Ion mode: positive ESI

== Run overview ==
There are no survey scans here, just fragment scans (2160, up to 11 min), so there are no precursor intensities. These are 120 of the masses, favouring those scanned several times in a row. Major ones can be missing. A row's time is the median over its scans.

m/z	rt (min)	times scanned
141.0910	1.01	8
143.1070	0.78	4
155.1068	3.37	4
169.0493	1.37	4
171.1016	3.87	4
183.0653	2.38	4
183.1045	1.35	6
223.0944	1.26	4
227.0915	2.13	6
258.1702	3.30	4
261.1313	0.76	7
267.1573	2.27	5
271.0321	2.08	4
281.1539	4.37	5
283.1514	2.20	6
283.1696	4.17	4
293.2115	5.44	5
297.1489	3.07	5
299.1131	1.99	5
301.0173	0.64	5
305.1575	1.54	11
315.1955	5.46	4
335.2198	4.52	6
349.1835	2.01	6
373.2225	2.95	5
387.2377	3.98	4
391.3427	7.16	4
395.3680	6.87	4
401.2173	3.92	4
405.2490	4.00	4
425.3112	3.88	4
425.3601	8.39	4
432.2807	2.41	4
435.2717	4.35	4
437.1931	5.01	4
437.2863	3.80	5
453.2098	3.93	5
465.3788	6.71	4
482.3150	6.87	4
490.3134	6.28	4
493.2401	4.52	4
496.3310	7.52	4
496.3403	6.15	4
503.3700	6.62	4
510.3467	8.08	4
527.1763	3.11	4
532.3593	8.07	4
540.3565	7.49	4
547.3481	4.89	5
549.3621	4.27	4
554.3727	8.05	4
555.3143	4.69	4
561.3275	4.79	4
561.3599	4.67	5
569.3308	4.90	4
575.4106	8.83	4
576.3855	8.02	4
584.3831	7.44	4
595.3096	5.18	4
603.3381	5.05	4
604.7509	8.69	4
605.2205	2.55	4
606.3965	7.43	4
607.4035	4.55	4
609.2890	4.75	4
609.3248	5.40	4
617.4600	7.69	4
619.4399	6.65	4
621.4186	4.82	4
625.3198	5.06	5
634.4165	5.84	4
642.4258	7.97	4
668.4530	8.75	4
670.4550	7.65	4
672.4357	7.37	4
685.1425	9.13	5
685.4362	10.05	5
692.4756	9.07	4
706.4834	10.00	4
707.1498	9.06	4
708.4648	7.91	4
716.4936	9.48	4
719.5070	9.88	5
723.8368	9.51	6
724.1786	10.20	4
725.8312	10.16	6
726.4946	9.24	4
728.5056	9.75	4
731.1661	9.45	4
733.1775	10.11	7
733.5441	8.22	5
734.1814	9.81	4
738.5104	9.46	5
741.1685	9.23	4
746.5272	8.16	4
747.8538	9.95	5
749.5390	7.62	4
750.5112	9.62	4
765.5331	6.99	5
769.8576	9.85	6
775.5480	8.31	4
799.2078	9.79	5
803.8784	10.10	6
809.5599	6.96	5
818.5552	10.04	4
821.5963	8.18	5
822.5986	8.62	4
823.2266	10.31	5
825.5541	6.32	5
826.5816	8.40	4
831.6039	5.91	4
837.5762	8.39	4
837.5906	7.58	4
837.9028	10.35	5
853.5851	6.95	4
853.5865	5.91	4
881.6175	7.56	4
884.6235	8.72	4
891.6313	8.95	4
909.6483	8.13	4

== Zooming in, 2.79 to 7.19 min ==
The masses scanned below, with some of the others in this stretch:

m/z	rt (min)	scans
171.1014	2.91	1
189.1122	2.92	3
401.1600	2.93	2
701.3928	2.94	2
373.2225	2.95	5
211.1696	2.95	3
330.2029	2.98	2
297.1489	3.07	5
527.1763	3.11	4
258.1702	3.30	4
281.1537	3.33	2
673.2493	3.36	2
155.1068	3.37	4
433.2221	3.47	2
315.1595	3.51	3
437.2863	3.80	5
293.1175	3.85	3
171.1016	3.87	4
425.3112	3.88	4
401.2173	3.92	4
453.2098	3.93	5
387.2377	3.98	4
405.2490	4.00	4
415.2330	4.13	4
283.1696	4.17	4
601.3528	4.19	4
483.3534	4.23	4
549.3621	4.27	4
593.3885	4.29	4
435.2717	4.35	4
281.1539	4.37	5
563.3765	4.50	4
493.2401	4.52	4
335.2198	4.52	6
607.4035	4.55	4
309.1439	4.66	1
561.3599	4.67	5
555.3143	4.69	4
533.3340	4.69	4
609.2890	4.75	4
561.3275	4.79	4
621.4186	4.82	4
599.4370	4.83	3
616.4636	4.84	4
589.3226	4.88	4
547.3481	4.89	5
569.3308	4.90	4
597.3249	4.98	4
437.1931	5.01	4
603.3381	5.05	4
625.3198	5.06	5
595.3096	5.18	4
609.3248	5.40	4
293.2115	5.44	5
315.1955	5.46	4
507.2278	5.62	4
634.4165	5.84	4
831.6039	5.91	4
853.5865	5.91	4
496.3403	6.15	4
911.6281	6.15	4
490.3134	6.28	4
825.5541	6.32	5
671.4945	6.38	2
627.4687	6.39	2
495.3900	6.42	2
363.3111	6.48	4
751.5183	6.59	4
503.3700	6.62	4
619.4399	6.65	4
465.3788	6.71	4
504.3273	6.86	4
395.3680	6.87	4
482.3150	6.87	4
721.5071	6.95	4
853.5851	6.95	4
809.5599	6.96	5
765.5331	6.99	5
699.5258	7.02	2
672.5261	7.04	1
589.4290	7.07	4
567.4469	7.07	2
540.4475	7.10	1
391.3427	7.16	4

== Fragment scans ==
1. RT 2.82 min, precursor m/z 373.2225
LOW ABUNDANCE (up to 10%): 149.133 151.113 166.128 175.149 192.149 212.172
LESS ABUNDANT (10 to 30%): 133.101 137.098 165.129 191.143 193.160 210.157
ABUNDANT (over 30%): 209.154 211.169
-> The ion is C19H33O7+. This scan alone may not settle the call.

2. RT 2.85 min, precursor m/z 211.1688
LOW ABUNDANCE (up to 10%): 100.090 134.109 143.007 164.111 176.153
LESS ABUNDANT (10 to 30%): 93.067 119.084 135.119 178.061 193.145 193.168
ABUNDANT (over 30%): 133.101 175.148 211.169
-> Ion formula probably C13H23O2+. Estimated probability 0.85.
Possible structures for C13H22O2 [M+H]+ (probability):
- 0.10 Octahydro-2,5,5,8a-tetramethyl-7H-1-benzopyran-7-one, CC1CCC2C(C)(C)CC(=O)CC2(C)O1
- 0.06 CC(O)CC=C1C2(C)CCC(O2)C1(C)C
- 0.06 6-tert-butyl-3,4,4a,5,6,7,8,8a-octahydrochromen-2-one, CC(C)(C)C1CCC2OC(=O)CCC2C1
- 0.78 not listed
Peak assignments:
- 133.101 C10H13+
- 175.148 C13H19+
- 211.169 C13H23O2+ precursor

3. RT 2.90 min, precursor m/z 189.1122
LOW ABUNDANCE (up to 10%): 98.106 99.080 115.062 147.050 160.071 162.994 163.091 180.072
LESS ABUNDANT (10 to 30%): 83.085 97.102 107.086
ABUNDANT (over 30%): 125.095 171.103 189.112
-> The ion is C9H17O4+. This scan alone may not settle the call.

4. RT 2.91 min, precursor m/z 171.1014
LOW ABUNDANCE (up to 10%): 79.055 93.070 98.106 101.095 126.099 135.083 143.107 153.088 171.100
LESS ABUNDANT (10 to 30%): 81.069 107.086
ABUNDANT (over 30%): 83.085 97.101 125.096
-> The ion is C9H15O3+. Estimated probability 1.00.
Peak assignments:
- 79.055 C6H7+
- 81.069 C6H9+
- 83.085 C6H11+
- 93.070 C7H9+
- 97.101 C7H13+
- 101.095 C6H13O+
- 107.086 C8H11+
- 125.096 C8H13O+
- 143.107 C8H15O2+
- 171.100 C9H15O3+ precursor

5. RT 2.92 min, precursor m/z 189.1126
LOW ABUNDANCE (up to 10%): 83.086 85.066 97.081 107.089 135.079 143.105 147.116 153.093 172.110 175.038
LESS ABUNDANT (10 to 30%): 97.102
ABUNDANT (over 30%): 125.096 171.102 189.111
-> Ion C9H17O4+, likely [M+H]+ of C9H16O4; structure open. Estimated probability 0.92. Likely class: Fatty Acyls. This scan alone may not settle the call.
Possible structures for C9H16O4 [M+H]+ (probability):
- 0.49 Azelaic acid, O=C(O)CCCCCCCC(=O)O
- 0.51 not listed
Peak assignments:
- 83.086 C6H11+
- 125.096 C8H13O+
- 135.079 C9H11O+
- 171.102 C9H15O3+
- 189.111 C9H17O4+ precursor

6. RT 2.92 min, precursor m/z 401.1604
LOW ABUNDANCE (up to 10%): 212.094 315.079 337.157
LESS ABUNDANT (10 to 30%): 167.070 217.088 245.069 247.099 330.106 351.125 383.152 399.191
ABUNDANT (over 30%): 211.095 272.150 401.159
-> The ion is C22H25O7+. This scan alone may not settle the call.

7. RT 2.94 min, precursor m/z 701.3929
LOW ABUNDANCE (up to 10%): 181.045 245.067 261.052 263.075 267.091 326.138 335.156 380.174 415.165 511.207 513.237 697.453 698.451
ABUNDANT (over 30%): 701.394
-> Ion formula probably C30H62NaO16+. This ion alone may not settle the call.

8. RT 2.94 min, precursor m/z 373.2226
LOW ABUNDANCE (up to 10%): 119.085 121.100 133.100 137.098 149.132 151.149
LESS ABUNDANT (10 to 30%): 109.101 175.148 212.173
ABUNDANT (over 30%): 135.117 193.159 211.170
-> The ion is C19H33O7+.

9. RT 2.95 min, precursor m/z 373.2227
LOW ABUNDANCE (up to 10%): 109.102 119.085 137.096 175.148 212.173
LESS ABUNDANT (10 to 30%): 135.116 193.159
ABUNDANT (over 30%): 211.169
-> [M+H]+ of C19H32O7; a weak lead is CC1=C(CCC(C)OC2OC(CO)C(O)C(O)C2O)C(C)(C)CC(=O)C1 or something close to it. Estimated probability 0.56. Likely class: Fatty Acyls.
Peak assignments:
- 109.102 C8H13+
- 119.085 C9H11+
- 135.116 C10H15+
- 137.096 C9H13O+
- 175.148 C13H19+
- 193.159 C13H21O+
- 211.169 C13H23O2+

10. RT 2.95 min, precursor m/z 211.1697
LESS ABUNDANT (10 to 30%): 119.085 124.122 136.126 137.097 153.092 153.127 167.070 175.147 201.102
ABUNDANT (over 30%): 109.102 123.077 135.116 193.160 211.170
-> The ion is C13H23O2+. May be an in-source fragment.

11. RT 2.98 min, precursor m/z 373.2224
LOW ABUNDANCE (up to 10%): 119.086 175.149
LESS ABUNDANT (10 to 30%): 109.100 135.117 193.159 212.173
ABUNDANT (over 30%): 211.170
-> [M+H]+ of C19H32O7; a weak lead is CC1=C(CCC(C)OC2OC(CO)C(O)C(O)C2O)C(C)(C)CC(=O)C1 or something close to it. Estimated probability 0.56. Likely class: Fatty Acyls.
Peak assignments:
- 109.100 C8H13+
- 119.086 C9H11+
- 135.117 C10H15+
- 175.149 C13H19+
- 193.159 C13H21O+
- 211.170 C13H23O2+

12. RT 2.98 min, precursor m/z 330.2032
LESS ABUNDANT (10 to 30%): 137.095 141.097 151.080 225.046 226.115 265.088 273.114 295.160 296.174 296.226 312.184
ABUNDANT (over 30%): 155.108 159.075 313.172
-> The ion is C15H28N3O5+. This scan alone may not settle the call. Much of the strong signal is not assigned to this ion.

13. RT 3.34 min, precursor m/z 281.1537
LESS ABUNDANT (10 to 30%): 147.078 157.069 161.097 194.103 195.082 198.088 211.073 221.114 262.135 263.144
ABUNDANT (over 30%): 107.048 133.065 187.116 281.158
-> The ion is C19H21O2+. Estimated probability 0.98.
Peak assignments:
- 107.048 C7H7O+
- 133.065 C9H9O+
- 161.097 C11H13O+
- 262.135 C19H18O+•
- 263.144 C19H19O+

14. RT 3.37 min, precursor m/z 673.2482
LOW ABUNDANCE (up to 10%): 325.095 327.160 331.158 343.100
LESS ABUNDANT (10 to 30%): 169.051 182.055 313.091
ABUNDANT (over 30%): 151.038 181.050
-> The ion is C34H41O14+. Estimated probability 0.97.
Peak assignments:
- 151.038 C8H7O3+
- 181.050 C9H9O4+
- 313.091 C14H17O8+
- 331.158 C12H27O10+
- 343.100 C15H19O9+

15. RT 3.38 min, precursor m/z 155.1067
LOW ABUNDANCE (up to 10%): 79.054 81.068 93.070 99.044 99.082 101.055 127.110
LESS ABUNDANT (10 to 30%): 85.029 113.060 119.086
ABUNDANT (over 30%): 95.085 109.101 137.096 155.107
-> The ion is C9H15O2+. Estimated probability 1.00.
Peak assignments:
- 79.054 C6H7+
- 85.029 C4H5O2+
- 93.070 C7H9+
- 95.085 C7H11+
- 99.044 C5H7O2+
- 109.101 C8H13+
- 113.060 C6H9O2+
- 119.086 C9H11+
- 137.096 C9H13O+
- 155.107 C9H15O2+ precursor

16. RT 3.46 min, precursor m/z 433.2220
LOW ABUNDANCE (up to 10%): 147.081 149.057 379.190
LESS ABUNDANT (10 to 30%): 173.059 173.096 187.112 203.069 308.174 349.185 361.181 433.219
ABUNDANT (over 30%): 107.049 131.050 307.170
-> Ion C24H33O7+, likely [M+H]+ of C24H32O7; structure open. Estimated probability 0.97.
Peak assignments:
- 107.049 C7H7O+
- 131.050 C9H7O+
- 147.081 C10H11O+
- 173.059 C11H9O2+
- 173.096 C12H13O+
- 187.112 C13H15O+
- 307.170 C21H23O2+
- 379.190 C24H27O4+
- 433.219 C24H33O7+ precursor

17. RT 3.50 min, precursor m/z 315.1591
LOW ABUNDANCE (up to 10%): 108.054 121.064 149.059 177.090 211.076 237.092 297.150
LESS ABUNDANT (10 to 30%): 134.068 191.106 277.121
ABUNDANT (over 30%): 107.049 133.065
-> C19H22O4, [M+H]+: Platyphyllonol or an isomer (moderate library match). O=C(CCc1ccc(O)cc1)CC(O)CCc1ccc(O)cc1. Compound class: Diarylheptanoids.
Peak assignments:
- 107.049 C7H7O+
- 121.064 C8H9O+
- 133.065 C9H9O+

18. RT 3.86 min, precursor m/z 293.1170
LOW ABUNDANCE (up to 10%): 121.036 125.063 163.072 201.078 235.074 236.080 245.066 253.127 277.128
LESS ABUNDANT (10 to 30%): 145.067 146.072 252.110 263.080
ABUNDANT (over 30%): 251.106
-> The ion is C19H17O3+. Estimated probability 0.95.
Peak assignments:
- 146.072 C10H10O+•
- 235.074 C16H11O2+
- 251.106 C17H15O2+

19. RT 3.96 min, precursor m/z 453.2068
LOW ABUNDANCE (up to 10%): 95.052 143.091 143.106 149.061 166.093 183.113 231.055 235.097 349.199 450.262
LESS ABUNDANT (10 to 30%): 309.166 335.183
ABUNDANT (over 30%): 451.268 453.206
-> Ion formula probably C21H34NaO9+. This ion alone may not settle the call.

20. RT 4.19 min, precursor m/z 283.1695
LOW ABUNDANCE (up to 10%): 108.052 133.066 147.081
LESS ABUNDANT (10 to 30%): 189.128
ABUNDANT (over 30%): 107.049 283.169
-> The ion is C19H23O2+. Estimated probability 1.00.
Possible structures for C19H24O3 [M+H-H2O]+ (probability):
- 0.10 Centrolobol, Oc1ccc(CCCCC(O)CCc2ccc(O)cc2)cc1
- 0.90 not listed
Peak assignments:
- 107.049 C7H7O+
- 147.081 C10H11O+
- 189.128 C13H17O+
- 283.169 C19H23O2+ precursor

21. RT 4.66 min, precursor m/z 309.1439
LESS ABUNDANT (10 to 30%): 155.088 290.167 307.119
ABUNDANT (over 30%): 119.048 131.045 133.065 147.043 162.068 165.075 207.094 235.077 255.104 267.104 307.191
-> Unassigned.

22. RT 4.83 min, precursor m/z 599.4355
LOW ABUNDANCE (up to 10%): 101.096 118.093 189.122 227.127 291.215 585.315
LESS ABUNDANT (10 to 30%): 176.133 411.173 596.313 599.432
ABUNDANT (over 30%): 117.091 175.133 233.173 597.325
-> PPG (10), CC(O)COC(C)COC(C)COC(C)COC(C)COC(C)COC(C)COC(C)COC(C)COC(C)CO or a close isomer (C30H62O11, [M+H]+). Estimated probability 0.92. Likely class: Organooxygen compounds.
Possible structures for C30H62O11 [M+H]+ (probability):
- 0.42 PPG (10), CC(O)COC(C)COC(C)COC(C)COC(C)COC(C)COC(C)COC(C)COC(C)COC(C)CO
- 0.13 CC(O)COC(C)COC(C)COC(C)COC(C)COCC(C)OCC(C)OCC(C)OCC(C)OCC(C)O
- 0.45 not listed
Peak assignments:
- 101.096 C6H13O+
- 117.091 C6H13O2+
- 175.133 C9H19O3+
- 227.127 C12H19O4+
- 291.215 C15H31O5+
- 599.432 C30H63O11+ precursor

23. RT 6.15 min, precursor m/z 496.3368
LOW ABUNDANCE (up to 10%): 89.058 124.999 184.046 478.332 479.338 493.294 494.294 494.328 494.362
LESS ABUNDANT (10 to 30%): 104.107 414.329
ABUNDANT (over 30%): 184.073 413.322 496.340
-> lysophosphatidylcholine; LPC 16:0; C24H50NO7P; [M+H]+.
Peak assignments:
- 104.107 C5H14NO+
- 124.999 C2H6O4P+
- 184.073 C5H15NO4P+
- 496.340 C24H51NO7P+ precursor

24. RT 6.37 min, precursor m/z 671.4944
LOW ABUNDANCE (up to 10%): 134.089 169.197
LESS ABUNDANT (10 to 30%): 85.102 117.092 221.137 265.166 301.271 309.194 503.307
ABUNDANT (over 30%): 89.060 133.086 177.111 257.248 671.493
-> Ion C34H71O12+, likely [M+H]+ of C34H70O12; structure open. Estimated probability 0.95. Likely class: Organooxygen compounds.
Possible structures for C34H70O12 [M+H]+ (probability):
- 0.45 CCCCCCCCCCCCOCCOCCOCCOCCOCCOCCOCCOCCOCCOCCOCCO
- 0.55 not listed
Peak assignments:
- 85.102 C6H13+
- 89.060 C4H9O2+
- 133.086 C6H13O3+
- 177.111 C8H17O4+
- 257.248 C16H33O2+
- 503.307 C22H47O12+
- 671.493 C34H71O12+ precursor

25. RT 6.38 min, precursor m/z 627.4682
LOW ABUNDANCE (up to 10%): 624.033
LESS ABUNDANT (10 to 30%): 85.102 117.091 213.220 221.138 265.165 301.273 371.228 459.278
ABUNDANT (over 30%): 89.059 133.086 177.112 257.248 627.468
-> Ion C32H67O11+, likely [M+H]+ of C32H66O11; structure open. Estimated probability 0.97. Likely class: Organooxygen compounds.
Possible structures for C32H66O11 [M+H]+ (probability):
- 0.46 CCCCCCCCCCCCOCCOCCOCCOCCOCCOCCOCCOCCOCCOCCO
- 0.54 not listed
Peak assignments:
- 85.102 C6H13+
- 89.059 C4H9O2+
- 117.091 C6H13O2+
- 133.086 C6H13O3+
- 177.112 C8H17O4+
- 213.220 C14H29O+
- 221.138 C10H21O5+
- 265.165 C12H25O6+
- 301.273 C18H37O3+
- 371.228 C16H35O9+
- 459.278 C20H43O11+
- 627.468 C32H67O11+ precursor

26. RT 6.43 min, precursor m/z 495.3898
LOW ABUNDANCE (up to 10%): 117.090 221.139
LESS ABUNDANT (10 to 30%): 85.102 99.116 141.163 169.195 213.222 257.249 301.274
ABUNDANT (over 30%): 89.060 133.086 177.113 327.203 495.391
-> Ion C26H55O8+, likely [M+H]+ of C26H54O8; structure open. Estimated probability 0.98. Likely class: Organooxygen compounds.
Possible structures for C26H54O8 [M+H]+ (probability):
- 0.48 Dodecylheptaglycol, CCCCCCCCCCCCOCCOCCOCCOCCOCCOCCOCCO
- 0.52 not listed
Peak assignments:
- 85.102 C6H13+
- 89.060 C4H9O2+
- 99.116 C7H15+
- 117.090 C6H13O2+
- 133.086 C6H13O3+
- 141.163 C10H21+
- 169.195 C12H25+
- 177.113 C8H17O4+
- 213.222 C14H29O+
- 301.274 C18H37O3+
- 495.391 C26H55O8+ precursor

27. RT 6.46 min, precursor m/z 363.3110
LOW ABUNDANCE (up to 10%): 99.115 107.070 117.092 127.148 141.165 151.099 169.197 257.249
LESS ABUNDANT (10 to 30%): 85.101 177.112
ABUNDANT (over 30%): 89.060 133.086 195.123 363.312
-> Level 3: C20H42O5 | [M+H]+ | 3,6,9,12-Tetraoxatetracosan-1-ol or isomer | CCCCCCCCCCCCOCCOCCOCCOCCO Branching and double-bond position are not determined by this spectrum.
Peak assignments:
- 195.123 C8H19O5+
- 363.312 C20H43O5+ precursor

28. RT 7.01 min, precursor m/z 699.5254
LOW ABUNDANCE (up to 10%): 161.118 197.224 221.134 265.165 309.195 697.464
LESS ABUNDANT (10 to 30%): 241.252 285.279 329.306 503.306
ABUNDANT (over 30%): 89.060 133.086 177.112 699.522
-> Ion C36H75O12+, likely [M+H]+ of C36H74O12; structure open. Estimated probability 0.93. Likely class: Organooxygen compounds.
Possible structures for C36H74O12 [M+H]+ (probability):
- 0.47 CCCCCCCCCCCCCCOCCOCCOCCOCCOCCOCCOCCOCCOCCOCCOCCO
- 0.53 not listed
Peak assignments:
- 89.060 C4H9O2+
- 133.086 C6H13O3+
- 161.118 C8H17O3+
- 177.112 C8H17O4+
- 241.252 C16H33O+
- 265.165 C12H25O6+
- 285.279 C18H37O2+
- 503.306 C22H47O12+
- 699.522 C36H75O12+ precursor

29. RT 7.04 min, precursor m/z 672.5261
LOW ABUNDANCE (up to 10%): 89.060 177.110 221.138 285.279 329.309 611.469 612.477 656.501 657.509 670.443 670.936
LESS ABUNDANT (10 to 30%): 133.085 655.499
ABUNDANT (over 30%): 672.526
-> Ion C34H74NO11+, likely [M+NH4]+ of C34H70O11; structure open. Estimated probability 0.90. Likely class: Organooxygen compounds.
Possible structures for C34H70O11 [M+NH4]+ (probability):
- 0.49 CCCCCCCCCCCCCCOCCOCCOCCOCCOCCOCCOCCOCCOCCOCCO
- 0.51 not listed
Peak assignments:
- 89.060 C4H9O2+
- 133.085 C6H13O3+
- 221.138 C10H21O5+
- 285.279 C18H37O2+
- 655.499 C34H71O11+
- 672.526 C34H74NO11+ precursor

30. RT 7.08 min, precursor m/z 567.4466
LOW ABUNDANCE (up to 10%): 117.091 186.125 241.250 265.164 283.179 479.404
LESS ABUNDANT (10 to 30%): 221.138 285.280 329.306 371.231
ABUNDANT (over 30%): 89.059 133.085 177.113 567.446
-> Ion C30H63O9+, likely [M+H]+ of C30H62O9; structure open. Estimated probability 0.93. Likely class: Organooxygen compounds.
Possible structures for C30H62O9 [M+H]+ (probability):
- 0.49 CCCCCCCCCCCCCCOCCOCCOCCOCCOCCOCCOCCOCCO
- 0.51 not listed
Peak assignments:
- 89.059 C4H9O2+
- 117.091 C6H13O2+
- 133.085 C6H13O3+
- 177.113 C8H17O4+
- 221.138 C10H21O5+
- 265.164 C12H25O6+
- 567.446 C30H63O9+ precursor

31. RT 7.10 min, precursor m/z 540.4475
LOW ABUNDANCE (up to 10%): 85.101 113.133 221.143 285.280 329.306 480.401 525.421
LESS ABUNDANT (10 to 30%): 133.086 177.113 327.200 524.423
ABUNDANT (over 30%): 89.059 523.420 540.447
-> Ion C28H62NO8+, likely [M+NH4]+ of C28H58O8; structure open. Estimated probability 0.91. Likely class: Organooxygen compounds.
Possible structures for C28H58O8 [M+NH4]+ (probability):
- 0.52 CCCCCCCCCCCCCCOCCOCCOCCOCCOCCOCCOCCO
- 0.48 not listed
Peak assignments:
- 85.101 C6H13+
- 113.133 C8H17+
- 285.280 C18H37O2+
- 327.200 C14H31O8+
- 523.420 C28H59O8+
- 540.447 C28H62NO8+ precursor

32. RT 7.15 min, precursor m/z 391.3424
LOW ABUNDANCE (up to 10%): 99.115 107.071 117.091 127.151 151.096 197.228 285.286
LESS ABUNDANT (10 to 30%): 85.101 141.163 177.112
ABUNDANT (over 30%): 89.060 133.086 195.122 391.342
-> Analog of 3,6,9,12-Tetraoxatetracosan-1-ol (CCCCCCCCCCCCOCCOCCOCCOCCO); mass difference +28.0313, +C2H4. So [M+H]+ of C22H46O5. Treat the relationship as a lead only.
Peak assignments:
- 85.101 C6H13+
- 107.071 C4H11O3+
- 117.091 C6H13O2+
- 141.163 C10H21+
- 151.096 C6H15O4+
- 195.122 C8H19O5+
- 391.342 C22H47O5+ precursor

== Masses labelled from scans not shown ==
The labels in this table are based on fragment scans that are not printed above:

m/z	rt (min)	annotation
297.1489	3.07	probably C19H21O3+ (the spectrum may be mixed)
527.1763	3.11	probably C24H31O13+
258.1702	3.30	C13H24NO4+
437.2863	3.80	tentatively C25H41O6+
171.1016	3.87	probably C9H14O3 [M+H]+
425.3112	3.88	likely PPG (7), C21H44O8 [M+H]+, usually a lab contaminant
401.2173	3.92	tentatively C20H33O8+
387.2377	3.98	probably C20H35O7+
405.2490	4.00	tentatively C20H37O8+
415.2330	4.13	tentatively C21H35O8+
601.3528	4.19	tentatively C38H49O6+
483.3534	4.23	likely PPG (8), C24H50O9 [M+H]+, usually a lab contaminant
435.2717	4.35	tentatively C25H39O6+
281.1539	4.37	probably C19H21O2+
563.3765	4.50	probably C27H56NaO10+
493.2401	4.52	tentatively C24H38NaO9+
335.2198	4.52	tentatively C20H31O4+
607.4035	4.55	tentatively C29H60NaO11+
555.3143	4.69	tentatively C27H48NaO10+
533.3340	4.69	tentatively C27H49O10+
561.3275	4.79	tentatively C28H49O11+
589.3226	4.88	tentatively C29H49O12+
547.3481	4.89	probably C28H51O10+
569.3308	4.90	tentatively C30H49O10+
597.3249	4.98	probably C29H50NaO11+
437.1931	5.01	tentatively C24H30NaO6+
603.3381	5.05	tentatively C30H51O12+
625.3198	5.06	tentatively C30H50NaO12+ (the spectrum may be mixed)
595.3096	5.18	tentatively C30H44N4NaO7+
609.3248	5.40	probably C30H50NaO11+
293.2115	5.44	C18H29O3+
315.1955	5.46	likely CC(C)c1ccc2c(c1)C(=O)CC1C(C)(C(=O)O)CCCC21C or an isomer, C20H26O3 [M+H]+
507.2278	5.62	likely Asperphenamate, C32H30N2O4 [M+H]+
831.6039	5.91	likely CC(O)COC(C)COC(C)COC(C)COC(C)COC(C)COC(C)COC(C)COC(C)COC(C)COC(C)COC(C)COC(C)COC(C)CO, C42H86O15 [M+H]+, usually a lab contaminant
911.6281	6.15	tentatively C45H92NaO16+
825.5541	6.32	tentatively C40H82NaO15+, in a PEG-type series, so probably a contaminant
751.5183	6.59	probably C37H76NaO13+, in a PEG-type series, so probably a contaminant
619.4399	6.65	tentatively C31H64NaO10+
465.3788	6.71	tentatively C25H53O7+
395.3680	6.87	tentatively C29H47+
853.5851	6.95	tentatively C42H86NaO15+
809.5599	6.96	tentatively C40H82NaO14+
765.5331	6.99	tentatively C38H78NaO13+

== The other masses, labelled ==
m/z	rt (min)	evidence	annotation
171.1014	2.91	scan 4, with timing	probably [M+H-H2O]+ of the molecule that gives 189.1122 (C9H16O4)
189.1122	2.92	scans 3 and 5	probably C9H16O4 [M+H]+
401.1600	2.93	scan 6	probably C22H25O7+
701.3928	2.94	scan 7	tentatively C30H62NaO16+
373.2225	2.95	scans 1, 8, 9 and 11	tentatively CC1=C(CCC(C)OC2OC(CO)C(O)C(O)C2O)C(C)(C)CC(=O)C1 or an isomer, C19H32O7 [M+H]+
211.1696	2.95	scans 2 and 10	tentatively C13H23O2+
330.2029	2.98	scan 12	probably C15H28N3O5+ (the spectrum may be mixed)
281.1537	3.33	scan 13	C19H21O2+
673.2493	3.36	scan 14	C34H41O14+
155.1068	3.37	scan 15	C9H15O2+
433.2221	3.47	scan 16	probably C24H32O7 [M+H]+
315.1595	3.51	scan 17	tentatively Platyphyllonol or an isomer, C19H22O4 [M+H]+
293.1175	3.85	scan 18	C19H17O3+
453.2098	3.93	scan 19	tentatively C21H34NaO9+
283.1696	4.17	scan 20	C19H23O2+
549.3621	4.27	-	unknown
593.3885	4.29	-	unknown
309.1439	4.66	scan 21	unknown
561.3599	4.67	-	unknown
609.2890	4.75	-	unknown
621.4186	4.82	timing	probably [M+Na]+ of the molecule that gives 599.4370 (PPG (10) or an isomer), usually a lab contaminant
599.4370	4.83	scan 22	PPG (10) or an isomer, C30H62O11 [M+H]+, usually a lab contaminant
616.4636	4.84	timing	probably [M+NH4]+ of the molecule that gives 599.4370 (PPG (10) or an isomer), usually a lab contaminant
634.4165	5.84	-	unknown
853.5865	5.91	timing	probably [M+Na]+ of the molecule that gives 831.6039 (C42H86O15), usually a lab contaminant
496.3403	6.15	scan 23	LPC 16:0, C24H50NO7P [M+H]+
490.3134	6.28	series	probably a PEG-type polymer or detergent, one of a series 44.026 Da apart in neutral mass
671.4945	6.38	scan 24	probably C34H70O12 [M+H]+, in a PEG-type series, so probably a contaminant
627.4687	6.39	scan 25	probably C32H66O11 [M+H]+, in a PEG-type series, so probably a contaminant
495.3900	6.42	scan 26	probably C26H54O8 [M+H]+, in a PEG-type series, so probably a contaminant
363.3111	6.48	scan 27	tentatively 3,6,9,12-Tetraoxatetracosan-1-ol or an isomer, C20H42O5 [M+H]+, usually a lab contaminant
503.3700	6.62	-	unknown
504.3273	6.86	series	probably a PEG-type polymer or detergent, one of a series 44.026 Da apart in neutral mass
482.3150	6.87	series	probably a PEG-type polymer or detergent, one of a series 44.026 Da apart in neutral mass
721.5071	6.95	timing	probably [M+Na]+ of the molecule that gives 699.5258 (C36H74O12)
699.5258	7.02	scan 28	probably C36H74O12 [M+H]+
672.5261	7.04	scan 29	probably C34H70O11 [M+NH4]+
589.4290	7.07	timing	probably [M+Na]+ of the molecule that gives 567.4469 (C30H62O9), in a PEG-type series, so probably a contaminant
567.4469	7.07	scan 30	probably C30H62O9 [M+H]+, in a PEG-type series, so probably a contaminant
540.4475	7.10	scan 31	probably C28H58O8 [M+NH4]+
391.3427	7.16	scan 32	probably C22H46O5 [M+H]+, in a PEG-type series, so probably a contaminant

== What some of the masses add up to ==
- At 2.92 min, 2 masses probably come from one molecule, C9H16O4: 189.1122 [M+H]+ and 171.1014 [M+H-H2O]+.
- At 4.83 min, 3 masses probably come from one molecule, PPG (10) or an isomer (C30H62O11), usually a lab contaminant: 599.4370 [M+H]+, 621.4186 [M+Na]+ and 616.4636 [M+NH4]+.
- At 5.91 min, 2 masses probably come from one molecule, likely CC(O)COC(C)COC(C)COC(C)COC(C)COC(C)COC(C)COC(C)COC(C)COC(C)COC(C)COC(C)COC(C)COC(C)CO (C42H86O15), usually a lab contaminant: 831.6039 [M+H]+ and 853.5865 [M+Na]+.
- At 7.02 min, 2 masses probably come from one molecule, C36H74O12: 699.5258 [M+H]+ and 721.5071 [M+Na]+.
- At 7.07 min, 2 masses probably come from one molecule, C30H62O9, in a PEG-type series, so probably a contaminant: 567.4469 [M+H]+ and 589.4290 [M+Na]+.